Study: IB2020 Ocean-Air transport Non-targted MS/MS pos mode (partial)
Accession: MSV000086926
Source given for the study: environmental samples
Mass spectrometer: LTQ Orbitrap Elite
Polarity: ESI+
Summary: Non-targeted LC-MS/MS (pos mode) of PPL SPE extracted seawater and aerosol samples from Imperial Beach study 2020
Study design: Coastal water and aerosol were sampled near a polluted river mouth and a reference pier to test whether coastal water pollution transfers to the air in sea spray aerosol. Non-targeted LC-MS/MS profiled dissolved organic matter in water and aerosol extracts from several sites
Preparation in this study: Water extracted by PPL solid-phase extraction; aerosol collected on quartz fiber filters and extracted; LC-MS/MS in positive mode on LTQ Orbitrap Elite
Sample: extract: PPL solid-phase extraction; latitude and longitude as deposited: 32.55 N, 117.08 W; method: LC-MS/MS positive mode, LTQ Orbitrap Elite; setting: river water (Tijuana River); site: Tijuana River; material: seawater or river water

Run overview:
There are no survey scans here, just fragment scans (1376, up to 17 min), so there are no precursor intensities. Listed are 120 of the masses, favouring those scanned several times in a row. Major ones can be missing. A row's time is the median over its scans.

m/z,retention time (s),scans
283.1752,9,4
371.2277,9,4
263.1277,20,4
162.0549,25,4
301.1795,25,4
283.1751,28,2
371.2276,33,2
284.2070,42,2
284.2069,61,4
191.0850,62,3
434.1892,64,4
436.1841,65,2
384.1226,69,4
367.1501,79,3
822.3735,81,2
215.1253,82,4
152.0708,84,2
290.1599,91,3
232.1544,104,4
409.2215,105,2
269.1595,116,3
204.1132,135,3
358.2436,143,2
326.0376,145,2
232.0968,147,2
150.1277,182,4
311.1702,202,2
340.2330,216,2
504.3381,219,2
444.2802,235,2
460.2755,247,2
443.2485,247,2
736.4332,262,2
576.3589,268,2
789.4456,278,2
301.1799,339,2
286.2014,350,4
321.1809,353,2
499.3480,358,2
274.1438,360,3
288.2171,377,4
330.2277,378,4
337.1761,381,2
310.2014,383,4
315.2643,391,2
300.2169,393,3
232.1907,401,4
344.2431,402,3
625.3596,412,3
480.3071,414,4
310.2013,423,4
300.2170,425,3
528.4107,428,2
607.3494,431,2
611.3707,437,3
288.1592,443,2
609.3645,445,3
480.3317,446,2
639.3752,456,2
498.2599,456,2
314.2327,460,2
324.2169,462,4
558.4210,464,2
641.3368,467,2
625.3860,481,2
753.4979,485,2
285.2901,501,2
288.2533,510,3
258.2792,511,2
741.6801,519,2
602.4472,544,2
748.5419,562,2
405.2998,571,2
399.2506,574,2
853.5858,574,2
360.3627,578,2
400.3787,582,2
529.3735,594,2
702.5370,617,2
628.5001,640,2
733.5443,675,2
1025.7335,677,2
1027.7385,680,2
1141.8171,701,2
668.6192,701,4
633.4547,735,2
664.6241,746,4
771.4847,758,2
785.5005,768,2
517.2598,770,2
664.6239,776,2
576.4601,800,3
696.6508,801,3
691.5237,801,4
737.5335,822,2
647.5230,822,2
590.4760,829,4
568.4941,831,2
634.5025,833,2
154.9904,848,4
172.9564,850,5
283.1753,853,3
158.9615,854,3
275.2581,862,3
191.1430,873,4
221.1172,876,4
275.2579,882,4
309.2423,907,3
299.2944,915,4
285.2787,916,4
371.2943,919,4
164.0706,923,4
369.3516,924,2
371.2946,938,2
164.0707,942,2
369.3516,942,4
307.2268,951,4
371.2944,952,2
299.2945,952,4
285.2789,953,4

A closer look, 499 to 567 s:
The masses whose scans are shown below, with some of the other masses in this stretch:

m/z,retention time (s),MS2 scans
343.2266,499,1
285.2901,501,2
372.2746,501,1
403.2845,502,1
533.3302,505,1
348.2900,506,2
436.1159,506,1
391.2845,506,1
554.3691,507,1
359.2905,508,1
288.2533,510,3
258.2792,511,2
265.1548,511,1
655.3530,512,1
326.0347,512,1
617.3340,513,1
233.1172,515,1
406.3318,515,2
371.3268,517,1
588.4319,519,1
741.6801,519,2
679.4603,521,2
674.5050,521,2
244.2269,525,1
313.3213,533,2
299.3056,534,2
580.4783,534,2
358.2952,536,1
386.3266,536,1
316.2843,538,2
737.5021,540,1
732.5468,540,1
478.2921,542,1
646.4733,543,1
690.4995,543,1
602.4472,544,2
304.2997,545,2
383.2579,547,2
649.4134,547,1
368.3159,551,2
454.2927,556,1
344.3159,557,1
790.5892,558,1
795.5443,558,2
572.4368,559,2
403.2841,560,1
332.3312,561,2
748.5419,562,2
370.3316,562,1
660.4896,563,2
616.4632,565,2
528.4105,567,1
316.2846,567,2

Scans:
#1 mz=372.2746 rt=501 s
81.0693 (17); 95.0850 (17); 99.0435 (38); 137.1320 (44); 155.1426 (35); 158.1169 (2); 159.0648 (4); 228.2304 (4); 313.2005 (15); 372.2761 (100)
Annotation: Neutral losses: C3H9N to 313.2005. Tentative formulas, best first: C20H38NO5+ 0.89. Assuming C20H38NO5+: fragment formulas: 228.2304 C14H30NO+, 159.0648 C7H11O4+, 158.1169 C8H16NO2+, 155.1426 C10H19O+, 137.1320 C10H17+, 99.0435 C5H7O2+, 95.0850 C7H11+, 81.0693 C6H9+.

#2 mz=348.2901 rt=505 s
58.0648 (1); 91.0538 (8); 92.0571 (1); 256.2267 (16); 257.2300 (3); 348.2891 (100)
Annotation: C22H38NO2+; most likely C22H38NO2 as [M]+. No structure assigned. (p = 0.97). Class: Benzene and substituted derivatives.
Peak formulas, by exact mass:
  m/z 348.2891 precursor
  m/z 256.2267 C15H30NO2+ (C7H8 lost)
  m/z 91.0538 C7H7+
  m/z 58.0648 C3H8N+
Chance of each structure for C22H38NO2 [M]+:
  C[N+](C)(CCCCCCCCCCCCC(=O)O)Cc1ccccc1 (in silico), p=0.16
  Benzyl-(1-methoxycarbonyl-undecyl)-dimethyl-ammonium, CCCCCCCCCCC(C(=O)OC)[N+](C)(C)Cc1ccccc1, p=0.07
  other, p=0.77

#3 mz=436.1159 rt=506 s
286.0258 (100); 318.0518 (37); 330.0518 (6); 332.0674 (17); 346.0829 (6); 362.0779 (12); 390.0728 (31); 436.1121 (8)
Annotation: C21H23ClNO7+; most likely C21H22ClNO7 as [M+H]+. No structure assigned. (p = 0.98).
Peak formulas, by exact mass:
  m/z 436.1121 precursor
  m/z 390.0728 C19H17ClNO6+ (C2H6O lost)
  m/z 362.0779 C18H17ClNO5+ (C3H6O2 lost)
  m/z 346.0829 C18H17ClNO4+ (C3H6O3 lost)
  m/z 332.0674 C17H15ClNO4+
  m/z 330.0518 C17H13ClNO4+
  m/z 318.0518 C16H13ClNO4+
  m/z 286.0258 C15H9ClNO3+
Chance of each structure for C21H22ClNO7 [M+H]+:
  CCOC(=O)c1c(COCC(=O)OC)nc(C)c(C(=O)OC)c1-c1ccccc1Cl (in silico), p=0.19
  CCOC(=O)c1c(C)nc(COCC(=O)O)c(C(=O)OCC)c1-c1ccccc1Cl (in silico), p=0.03
  other, p=0.78

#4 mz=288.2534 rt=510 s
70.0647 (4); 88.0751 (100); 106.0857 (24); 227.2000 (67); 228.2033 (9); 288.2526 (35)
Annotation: Lauryl diethanolamide, CCCCCCCCCCCC(=O)N(CCO)CCO or a close isomer (C16H33NO3, [M+H]+). (p = 0.96).
Peak formulas, by exact mass:
  m/z 288.2526 precursor
  m/z 227.2000 C14H27O2+ (C2H7NO lost)
  m/z 106.0857 C4H12NO2+
  m/z 88.0751 C4H10NO+
  m/z 70.0647 C4H8N+
Chance of each structure for C16H33NO3 [M+H]+:
  Lauryl diethanolamide, CCCCCCCCCCCC(=O)N(CCO)CCO, p=0.15
  other, p=0.85

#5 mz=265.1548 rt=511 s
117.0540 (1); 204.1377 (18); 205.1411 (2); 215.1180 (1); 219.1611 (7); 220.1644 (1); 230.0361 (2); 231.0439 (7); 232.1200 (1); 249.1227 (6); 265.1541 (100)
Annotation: The ion is C14H21N2O3+. (p = 0.91).
Peak formulas, by exact mass:
  m/z 265.1541 precursor
  m/z 249.1227 C13H17N2O3+ (CH4 lost)
  m/z 204.1377 C13H18NO+ (CH3NO2 lost)
  m/z 117.0540 C5H9O3+

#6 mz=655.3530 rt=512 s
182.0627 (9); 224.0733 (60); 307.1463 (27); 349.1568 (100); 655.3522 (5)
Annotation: Tentative formulas, best first: C35H51N4O6S+ 0.11.

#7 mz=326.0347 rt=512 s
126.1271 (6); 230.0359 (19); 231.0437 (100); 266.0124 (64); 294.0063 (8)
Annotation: C15H14Cl2NO3+; most likely C15H13Cl2NO3 as [M+H]+. No structure assigned. (p = 1.00).
Peak formulas, by exact mass:
  m/z 294.0063 C14H10Cl2NO2+ (CH4O lost)
  m/z 266.0124 C13H10Cl2NO+ (C2H4O2 lost)
  m/z 231.0437 C13H10ClNO+•
  m/z 230.0359 C13H9ClNO+ (C2H5ClO2 lost)
Chance of each structure for C15H13Cl2NO3 [M+H]+:
  COC(=O)Cc1ccccc1Nc1c(Cl)cc(O)cc1Cl (in silico), p=0.08
  methyl 2-[2-(2,6-dichloroanilino)-5-hydroxyphenyl]acetate, COC(=O)Cc1cc(O)ccc1Nc1c(Cl)cccc1Cl (in silico), p=0.04
  COC(=O)Cc1ccccc1Nc1c(Cl)ccc(O)c1Cl (in silico), p=0.04
  other, p=0.84

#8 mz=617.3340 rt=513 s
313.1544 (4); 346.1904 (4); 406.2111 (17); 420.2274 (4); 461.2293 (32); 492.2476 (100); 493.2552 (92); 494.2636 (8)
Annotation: C35H45N4O6+; most likely C35H44N4O6 as [M+H]+. No structure assigned. (p = 0.86).
Peak formulas, by exact mass:
  m/z 494.2636 C28H36N3O5+
  m/z 493.2552 C30H37O6+
  m/z 492.2476 C28H34N3O5+
  m/z 461.2293 C29H33O5+
  m/z 406.2111 C24H28N3O3+
  m/z 346.1904 C22H24N3O+

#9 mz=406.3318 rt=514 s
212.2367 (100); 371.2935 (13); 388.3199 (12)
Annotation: The ion is C25H44NO3+. (p = 0.99).
Peak formulas, by exact mass:
  m/z 388.3199 C25H42NO2+ (H2O lost)
  m/z 371.2935 C25H39O2+ (H2O + NH3 lost)
  m/z 212.2367 C14H30N+

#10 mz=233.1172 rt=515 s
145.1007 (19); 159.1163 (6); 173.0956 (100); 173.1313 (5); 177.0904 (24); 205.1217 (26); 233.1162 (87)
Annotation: Level 3: related to the [M+H-H2O]+ ion of Ibuprofen carboxy acid, CC(Cc1ccc(C(C)C(=O)O)cc1)C(=O)O, with +CH2 (+14.0157 Da). That gives C14H17O3+. Most simply one more CH2 (methylated form or homolog), position undetermined. The scaffold is a hypothesis.
Peak formulas, by exact mass:
  m/z 233.1162 precursor
  m/z 205.1217 C13H17O2+ (CO lost)
  m/z 177.0904 C11H13O2+ (C3H4O lost)
  m/z 173.0956 C12H13O+ (C2H4O2 lost)
  m/z 159.1163 C12H15+ (C2H2O3 lost)
  m/z 145.1007 C11H13+ (C3H4O3 lost)

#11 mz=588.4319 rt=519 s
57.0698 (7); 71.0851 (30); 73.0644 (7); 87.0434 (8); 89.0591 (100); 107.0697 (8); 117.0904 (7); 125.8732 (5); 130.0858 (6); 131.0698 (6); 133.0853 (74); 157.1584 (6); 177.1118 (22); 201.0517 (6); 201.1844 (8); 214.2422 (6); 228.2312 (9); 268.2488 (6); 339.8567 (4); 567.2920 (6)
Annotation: C28H62NO11+; most likely C28H58O11 as [M+NH4]+. No structure assigned. (p = 0.95).
Peak formulas, by exact mass:
  m/z 228.2312 C14H30NO+
  m/z 201.1844 C12H25O2+
  m/z 177.1118 C8H17O4+
  m/z 157.1584 C10H21O+
  m/z 133.0853 C6H13O3+
  m/z 131.0698 C6H11O3+
  m/z 117.0904 C6H13O2+
  m/z 107.0697 C4H11O3+
  m/z 89.0591 C4H9O2+
  m/z 87.0434 C4H7O2+
  m/z 73.0644 C4H9O+
  m/z 71.0851 C5H11+
  m/z 57.0698 C4H9+
Chance of each structure for C28H58O11 [M+NH4]+:
  CCCCCCCCOCCOCCOCCOCCOCCOCCOCCOCCOCCOCCO, p=0.50
  CCCCC(CC)COCCOCCOCCOCCOCCOCCOCCOCCOCCOCCO, p=0.06
  other, p=0.44

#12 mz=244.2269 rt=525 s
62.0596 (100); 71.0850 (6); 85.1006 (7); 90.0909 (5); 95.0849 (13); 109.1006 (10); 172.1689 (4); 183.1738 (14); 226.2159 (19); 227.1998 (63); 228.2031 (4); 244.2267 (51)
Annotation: Level 3: NAE 12:0 | C14H29NO2 | [M+H]+.
Peak formulas, by exact mass:
  m/z 244.2267 precursor
  m/z 227.1998 C14H27O2+ (NH3 lost)
  m/z 226.2159 C14H28NO+ (H2O lost)
  m/z 183.1738 C12H23O+ (C2H7NO lost)
  m/z 172.1689 C10H22NO+ (C4H8O lost)
  m/z 109.1006 C8H13+
  m/z 95.0849 C7H11+
  m/z 90.0909 C4H12NO+
  m/z 85.1006 C6H13+
  m/z 71.0850 C5H11+
  m/z 62.0596 C2H8NO+

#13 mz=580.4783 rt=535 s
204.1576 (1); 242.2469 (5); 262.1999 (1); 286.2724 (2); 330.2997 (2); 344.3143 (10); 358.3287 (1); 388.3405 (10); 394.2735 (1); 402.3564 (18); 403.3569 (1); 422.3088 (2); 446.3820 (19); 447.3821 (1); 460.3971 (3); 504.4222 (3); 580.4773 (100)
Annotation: Tentative formulas, best first: C31H66NO8+ 0.88. Assuming C31H66NO8+: fragment formulas: 504.4222 C28H58NO6+, 460.3971 C26H54NO5+, 447.3821 C29H51O3+, 446.3820 C25H52NO5+, 422.3088 C21H44NO7+, 402.3564 C23H48NO4+, 388.3405 C22H46NO4+, 344.3143 C20H42NO3+, 330.2997 C19H40NO3+, 286.2724 C17H36NO2+, 262.1999 C13H28NO4+, 242.2469 C15H32NO+, 204.1576 C10H22NO3+.

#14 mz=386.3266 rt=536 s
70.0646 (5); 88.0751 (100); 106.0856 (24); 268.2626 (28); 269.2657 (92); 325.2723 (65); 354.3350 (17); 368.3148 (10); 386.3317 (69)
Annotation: By mass alone: 106.0856 C4H12NO2+, 88.0751 C4H10NO+.

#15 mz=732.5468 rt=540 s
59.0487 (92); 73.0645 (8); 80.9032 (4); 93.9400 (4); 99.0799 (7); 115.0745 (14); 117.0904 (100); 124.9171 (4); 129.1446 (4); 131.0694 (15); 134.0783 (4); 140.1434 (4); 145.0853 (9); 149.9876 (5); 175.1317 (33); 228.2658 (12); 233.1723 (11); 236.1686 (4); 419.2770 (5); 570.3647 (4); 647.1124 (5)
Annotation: C36H74O13, seen as [M+NH4]+; assigned to PPG (12), CC(O)COC(C)COC(C)COC(C)COC(C)COC(C)COC(C)COC(C)COC(C)COC(C)COC(C)COC(C)CO. (p = 0.90).
Peak formulas, by exact mass:
  m/z 175.1317 C9H19O3+
  m/z 145.0853 C7H13O3+
  m/z 131.0694 C6H11O3+
  m/z 117.0904 C6H13O2+
  m/z 115.0745 C6H11O2+
  m/z 99.0799 C6H11O+
  m/z 73.0645 C4H9O+
  m/z 59.0487 C3H7O+
Chance of each structure for C36H74O13 [M+NH4]+:
  PPG (12), CC(O)COC(C)COC(C)COC(C)COC(C)COC(C)COC(C)COC(C)COC(C)COC(C)COC(C)COC(C)CO, p=0.90
  other, p=0.10

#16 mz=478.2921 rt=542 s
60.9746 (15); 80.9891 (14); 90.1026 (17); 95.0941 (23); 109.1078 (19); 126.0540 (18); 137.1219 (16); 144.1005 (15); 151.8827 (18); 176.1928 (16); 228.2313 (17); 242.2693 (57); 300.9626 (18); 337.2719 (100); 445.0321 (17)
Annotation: Lipid: LPE 18:2 (C23H44NO7P, [M+H]+).
Peak formulas, by exact mass:
  m/z 337.2719 C21H37O3+
  m/z 228.2313 C14H30NO+
  m/z 144.1005 C7H14NO2+
  m/z 126.0540 C6H8NO2+

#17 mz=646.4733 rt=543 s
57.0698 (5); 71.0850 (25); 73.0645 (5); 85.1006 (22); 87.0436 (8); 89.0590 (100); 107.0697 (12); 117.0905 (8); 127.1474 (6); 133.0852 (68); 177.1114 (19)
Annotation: C31H68NO12+; most likely C31H64O12 as [M+NH4]+. No structure assigned. (p = 0.99).
Peak formulas, by exact mass:
  m/z 177.1114 C8H17O4+
  m/z 133.0852 C6H13O3+
  m/z 127.1474 C9H19+
  m/z 117.0905 C6H13O2+
  m/z 107.0697 C4H11O3+
  m/z 89.0590 C4H9O2+
  m/z 87.0436 C4H7O2+
  m/z 85.1006 C6H13+
  m/z 73.0645 C4H9O+
  m/z 71.0850 C5H11+
  m/z 57.0698 C4H9+
Chance of each structure for C31H64O12 [M+NH4]+:
  CCCCCCCCCOCCOCCOCCOCCOCCOCCOCCOCCOCCOCCOCCO, p=0.45
  other, p=0.55

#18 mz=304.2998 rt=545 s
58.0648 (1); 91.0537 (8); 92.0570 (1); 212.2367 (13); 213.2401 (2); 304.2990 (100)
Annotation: The ion is C21H38N+. (p = 1.00). Class: Benzene and substituted derivatives.
Peak formulas, by exact mass:
  m/z 304.2990 precursor
  m/z 212.2367 C14H30N+ (C7H8 lost)
  m/z 91.0537 C7H7+
  m/z 58.0648 C3H8N+

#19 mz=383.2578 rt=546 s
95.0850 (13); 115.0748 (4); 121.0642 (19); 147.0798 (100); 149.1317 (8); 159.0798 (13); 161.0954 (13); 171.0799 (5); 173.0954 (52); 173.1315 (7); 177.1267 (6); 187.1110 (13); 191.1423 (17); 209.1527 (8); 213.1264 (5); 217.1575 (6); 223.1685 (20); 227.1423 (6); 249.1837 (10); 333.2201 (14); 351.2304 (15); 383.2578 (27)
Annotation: The ion is C25H35O3+. (p = 1.00). Class: Steroids and steroid derivatives.
Peak formulas, by exact mass:
  m/z 383.2578 precursor
  m/z 351.2304 C24H31O2+ (CH4O lost)
  m/z 333.2201 C24H29O+
  m/z 249.1837 C16H25O2+
  m/z 227.1423 C16H19O+
  m/z 223.1685 C14H23O2+
  m/z 217.1575 C15H21O+
  m/z 213.1264 C15H17O+
  m/z 209.1527 C13H21O2+
  m/z 191.1423 C13H19O+
  m/z 187.1110 C13H15O+
  m/z 177.1267 C12H17O+
  m/z 173.1315 C13H17+
  m/z 173.0954 C12H13O+
  m/z 171.0799 C12H11O+
  m/z 161.0954 C11H13O+
  m/z 159.0798 C11H11O+
  m/z 149.1317 C11H17+
  m/z 147.0798 C10H11O+
  m/z 121.0642 C8H9O+
  m/z 115.0748 C6H11O2+
  m/z 95.0850 C7H11+

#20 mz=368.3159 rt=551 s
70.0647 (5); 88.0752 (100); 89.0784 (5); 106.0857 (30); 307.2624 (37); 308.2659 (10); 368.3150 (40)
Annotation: Lipid FA 18:2 amide of diethanolamine (C22H41NO3, [M+H]+); chains and positions are not fixed. (p = 0.93).
Peak formulas, by exact mass:
  m/z 368.3150 precursor
  m/z 307.2624 C20H35O2+ (C2H7NO lost)
  m/z 106.0857 C4H12NO2+
  m/z 88.0752 C4H10NO+
  m/z 70.0647 C4H8N+

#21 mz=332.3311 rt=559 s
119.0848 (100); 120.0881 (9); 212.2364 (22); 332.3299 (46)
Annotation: The ion is C23H42N+. (p = 1.00).
Peak formulas, by exact mass:
  m/z 332.3299 precursor
  m/z 212.2364 C14H30N+
  m/z 119.0848 C9H11+

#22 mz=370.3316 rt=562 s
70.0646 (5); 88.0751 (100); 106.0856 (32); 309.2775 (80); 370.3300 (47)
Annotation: Probably FA 18:1 amide of diethanolamine, C22H43NO3, as [M+H]+. (p = 0.87).
Peak formulas, by exact mass:
  m/z 370.3300 precursor
  m/z 309.2775 C20H37O2+ (C2H7NO lost)
  m/z 106.0856 C4H12NO2+
  m/z 88.0751 C4H10NO+
  m/z 70.0646 C4H8N+

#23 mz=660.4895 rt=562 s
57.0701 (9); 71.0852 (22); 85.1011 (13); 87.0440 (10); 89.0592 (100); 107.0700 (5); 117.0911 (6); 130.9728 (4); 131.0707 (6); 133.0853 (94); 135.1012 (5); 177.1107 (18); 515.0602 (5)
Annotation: [M+NH4]+ of C32H66O12; a weak lead is CCCCCCCCCCOCCOCCOCCOCCOCCOCCOCCOCCOCCOCCOCCO or something close to it. (p = 0.60). Class: Organooxygen compounds.
Peak formulas, by exact mass:
  m/z 177.1107 C8H17O4+
  m/z 135.1012 C6H15O3+
  m/z 133.0853 C6H13O3+
  m/z 117.0911 C6H13O2+
  m/z 107.0700 C4H11O3+
  m/z 89.0592 C4H9O2+
  m/z 87.0440 C4H7O2+
  m/z 85.1011 C6H13+
  m/z 71.0852 C5H11+
  m/z 57.0701 C4H9+

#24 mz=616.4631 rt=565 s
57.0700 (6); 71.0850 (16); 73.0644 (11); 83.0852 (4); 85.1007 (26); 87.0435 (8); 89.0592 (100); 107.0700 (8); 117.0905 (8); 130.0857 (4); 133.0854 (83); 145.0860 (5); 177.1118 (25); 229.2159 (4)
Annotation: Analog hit: Polidocanol | CCCCCCCCCCCCOCCOCCOCCOCCOCCOCCOCCOCCOCCO | [M+NH4]+ | delta +15.9949 | +O. Ion C30H66NO11+, neutral C30H62O11. The formula is firmer than the structure.
Peak formulas, by exact mass:
  m/z 229.2159 C14H29O2+
  m/z 177.1118 C8H17O4+
  m/z 133.0854 C6H13O3+
  m/z 117.0905 C6H13O2+
  m/z 107.0700 C4H11O3+
  m/z 89.0592 C4H9O2+
  m/z 87.0435 C4H7O2+
  m/z 85.1007 C6H13+
  m/z 83.0852 C6H11+
  m/z 73.0644 C4H9O+
  m/z 71.0850 C5H11+
  m/z 57.0700 C4H9+

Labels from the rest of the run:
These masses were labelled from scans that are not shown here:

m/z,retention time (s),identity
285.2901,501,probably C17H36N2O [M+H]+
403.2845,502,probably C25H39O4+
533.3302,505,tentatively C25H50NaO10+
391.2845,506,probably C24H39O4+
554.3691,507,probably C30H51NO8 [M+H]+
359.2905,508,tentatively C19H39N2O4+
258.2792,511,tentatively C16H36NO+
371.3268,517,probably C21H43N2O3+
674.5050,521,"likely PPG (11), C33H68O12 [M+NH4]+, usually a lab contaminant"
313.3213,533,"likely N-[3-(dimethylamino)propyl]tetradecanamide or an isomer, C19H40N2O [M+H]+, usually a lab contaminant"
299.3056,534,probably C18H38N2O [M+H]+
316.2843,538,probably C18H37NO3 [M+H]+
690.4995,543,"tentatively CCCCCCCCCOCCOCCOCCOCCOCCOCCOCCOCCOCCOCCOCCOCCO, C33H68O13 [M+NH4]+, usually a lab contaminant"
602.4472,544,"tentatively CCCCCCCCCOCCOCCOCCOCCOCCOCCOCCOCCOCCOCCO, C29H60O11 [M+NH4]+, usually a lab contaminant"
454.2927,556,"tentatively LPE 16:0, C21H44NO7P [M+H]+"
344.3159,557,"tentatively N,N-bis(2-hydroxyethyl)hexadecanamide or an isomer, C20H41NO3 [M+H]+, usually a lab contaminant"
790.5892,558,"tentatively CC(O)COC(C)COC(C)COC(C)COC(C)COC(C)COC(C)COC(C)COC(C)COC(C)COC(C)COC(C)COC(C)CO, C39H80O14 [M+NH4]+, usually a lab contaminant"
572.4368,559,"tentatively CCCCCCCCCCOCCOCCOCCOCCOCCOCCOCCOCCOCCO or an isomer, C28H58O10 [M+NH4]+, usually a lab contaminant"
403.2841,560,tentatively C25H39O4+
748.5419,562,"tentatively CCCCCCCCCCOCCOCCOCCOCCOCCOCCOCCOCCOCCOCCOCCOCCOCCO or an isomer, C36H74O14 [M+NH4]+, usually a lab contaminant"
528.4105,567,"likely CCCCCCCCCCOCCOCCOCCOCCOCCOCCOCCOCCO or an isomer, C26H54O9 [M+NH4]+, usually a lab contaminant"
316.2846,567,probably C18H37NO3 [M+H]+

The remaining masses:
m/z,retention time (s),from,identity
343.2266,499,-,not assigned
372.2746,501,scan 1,not assigned
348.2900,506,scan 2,probably C22H38NO2 [M]+
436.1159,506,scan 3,probably C21H22ClNO7 [M+H]+
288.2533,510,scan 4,"Lauryl diethanolamide or an isomer, C16H33NO3 [M+H]+, usually a lab contaminant"
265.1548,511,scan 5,C14H21N2O3+
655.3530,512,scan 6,not assigned
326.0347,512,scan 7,probably C15H13Cl2NO3 [M+H]+
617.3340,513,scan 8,probably C35H44N4O6 [M+H]+
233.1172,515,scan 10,C14H17O3+
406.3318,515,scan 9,C25H44NO3+
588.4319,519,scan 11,probably C28H58O11 [M+NH4]+
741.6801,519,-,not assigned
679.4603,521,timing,"probably [M+Na]+ of the molecule that gives 674.5050 (likely PPG (11)), usually a lab contaminant"
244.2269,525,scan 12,"NAE 12:0, C14H29NO2 [M+H]+"
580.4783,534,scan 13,not assigned
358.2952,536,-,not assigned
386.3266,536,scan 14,not assigned
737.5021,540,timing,"probably [M+Na]+ of the molecule that gives 732.5468 (PPG (12)), usually a lab contaminant"
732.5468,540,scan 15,"PPG (12), C36H74O13 [M+NH4]+, usually a lab contaminant"
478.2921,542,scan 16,"LPE 18:2, C23H44NO7P [M+H]+"
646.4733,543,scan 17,probably C31H64O12 [M+NH4]+
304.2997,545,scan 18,C21H38N+
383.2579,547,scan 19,C25H35O3+
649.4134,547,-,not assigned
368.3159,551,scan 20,"FA 18:2 amide of diethanolamine, C22H41NO3 [M+H]+, usually a lab contaminant"
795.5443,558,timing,"probably [M+Na]+ of the molecule that gives 790.5892 (C39H80O14), usually a lab contaminant"
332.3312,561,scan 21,C23H42N+
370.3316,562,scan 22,"likely FA 18:1 amide of diethanolamine, C22H43NO3 [M+H]+, usually a lab contaminant"
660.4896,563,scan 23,"tentatively CCCCCCCCCCOCCOCCOCCOCCOCCOCCOCCOCCOCCOCCOCCO or an isomer, C32H66O12 [M+NH4]+, usually a lab contaminant"
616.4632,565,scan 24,probably C30H62O11 [M+NH4]+

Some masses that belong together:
- At 521 s, 2 masses probably come from one molecule, likely PPG (11) (C33H68O12), usually a lab contaminant: 674.5050 [M+NH4]+ and 679.4603 [M+Na]+.
- At 540 s, 2 masses probably come from one molecule, PPG (12) (C36H74O13), usually a lab contaminant: 732.5468 [M+NH4]+ and 737.5021 [M+Na]+.
- At 558 s, 2 masses probably come from one molecule, tentatively CC(O)COC(C)COC(C)COC(C)COC(C)COC(C)COC(C)COC(C)COC(C)COC(C)COC(C)COC(C)COC(C)CO (C39H80O14), usually a lab contaminant: 790.5892 [M+NH4]+ and 795.5443 [M+Na]+.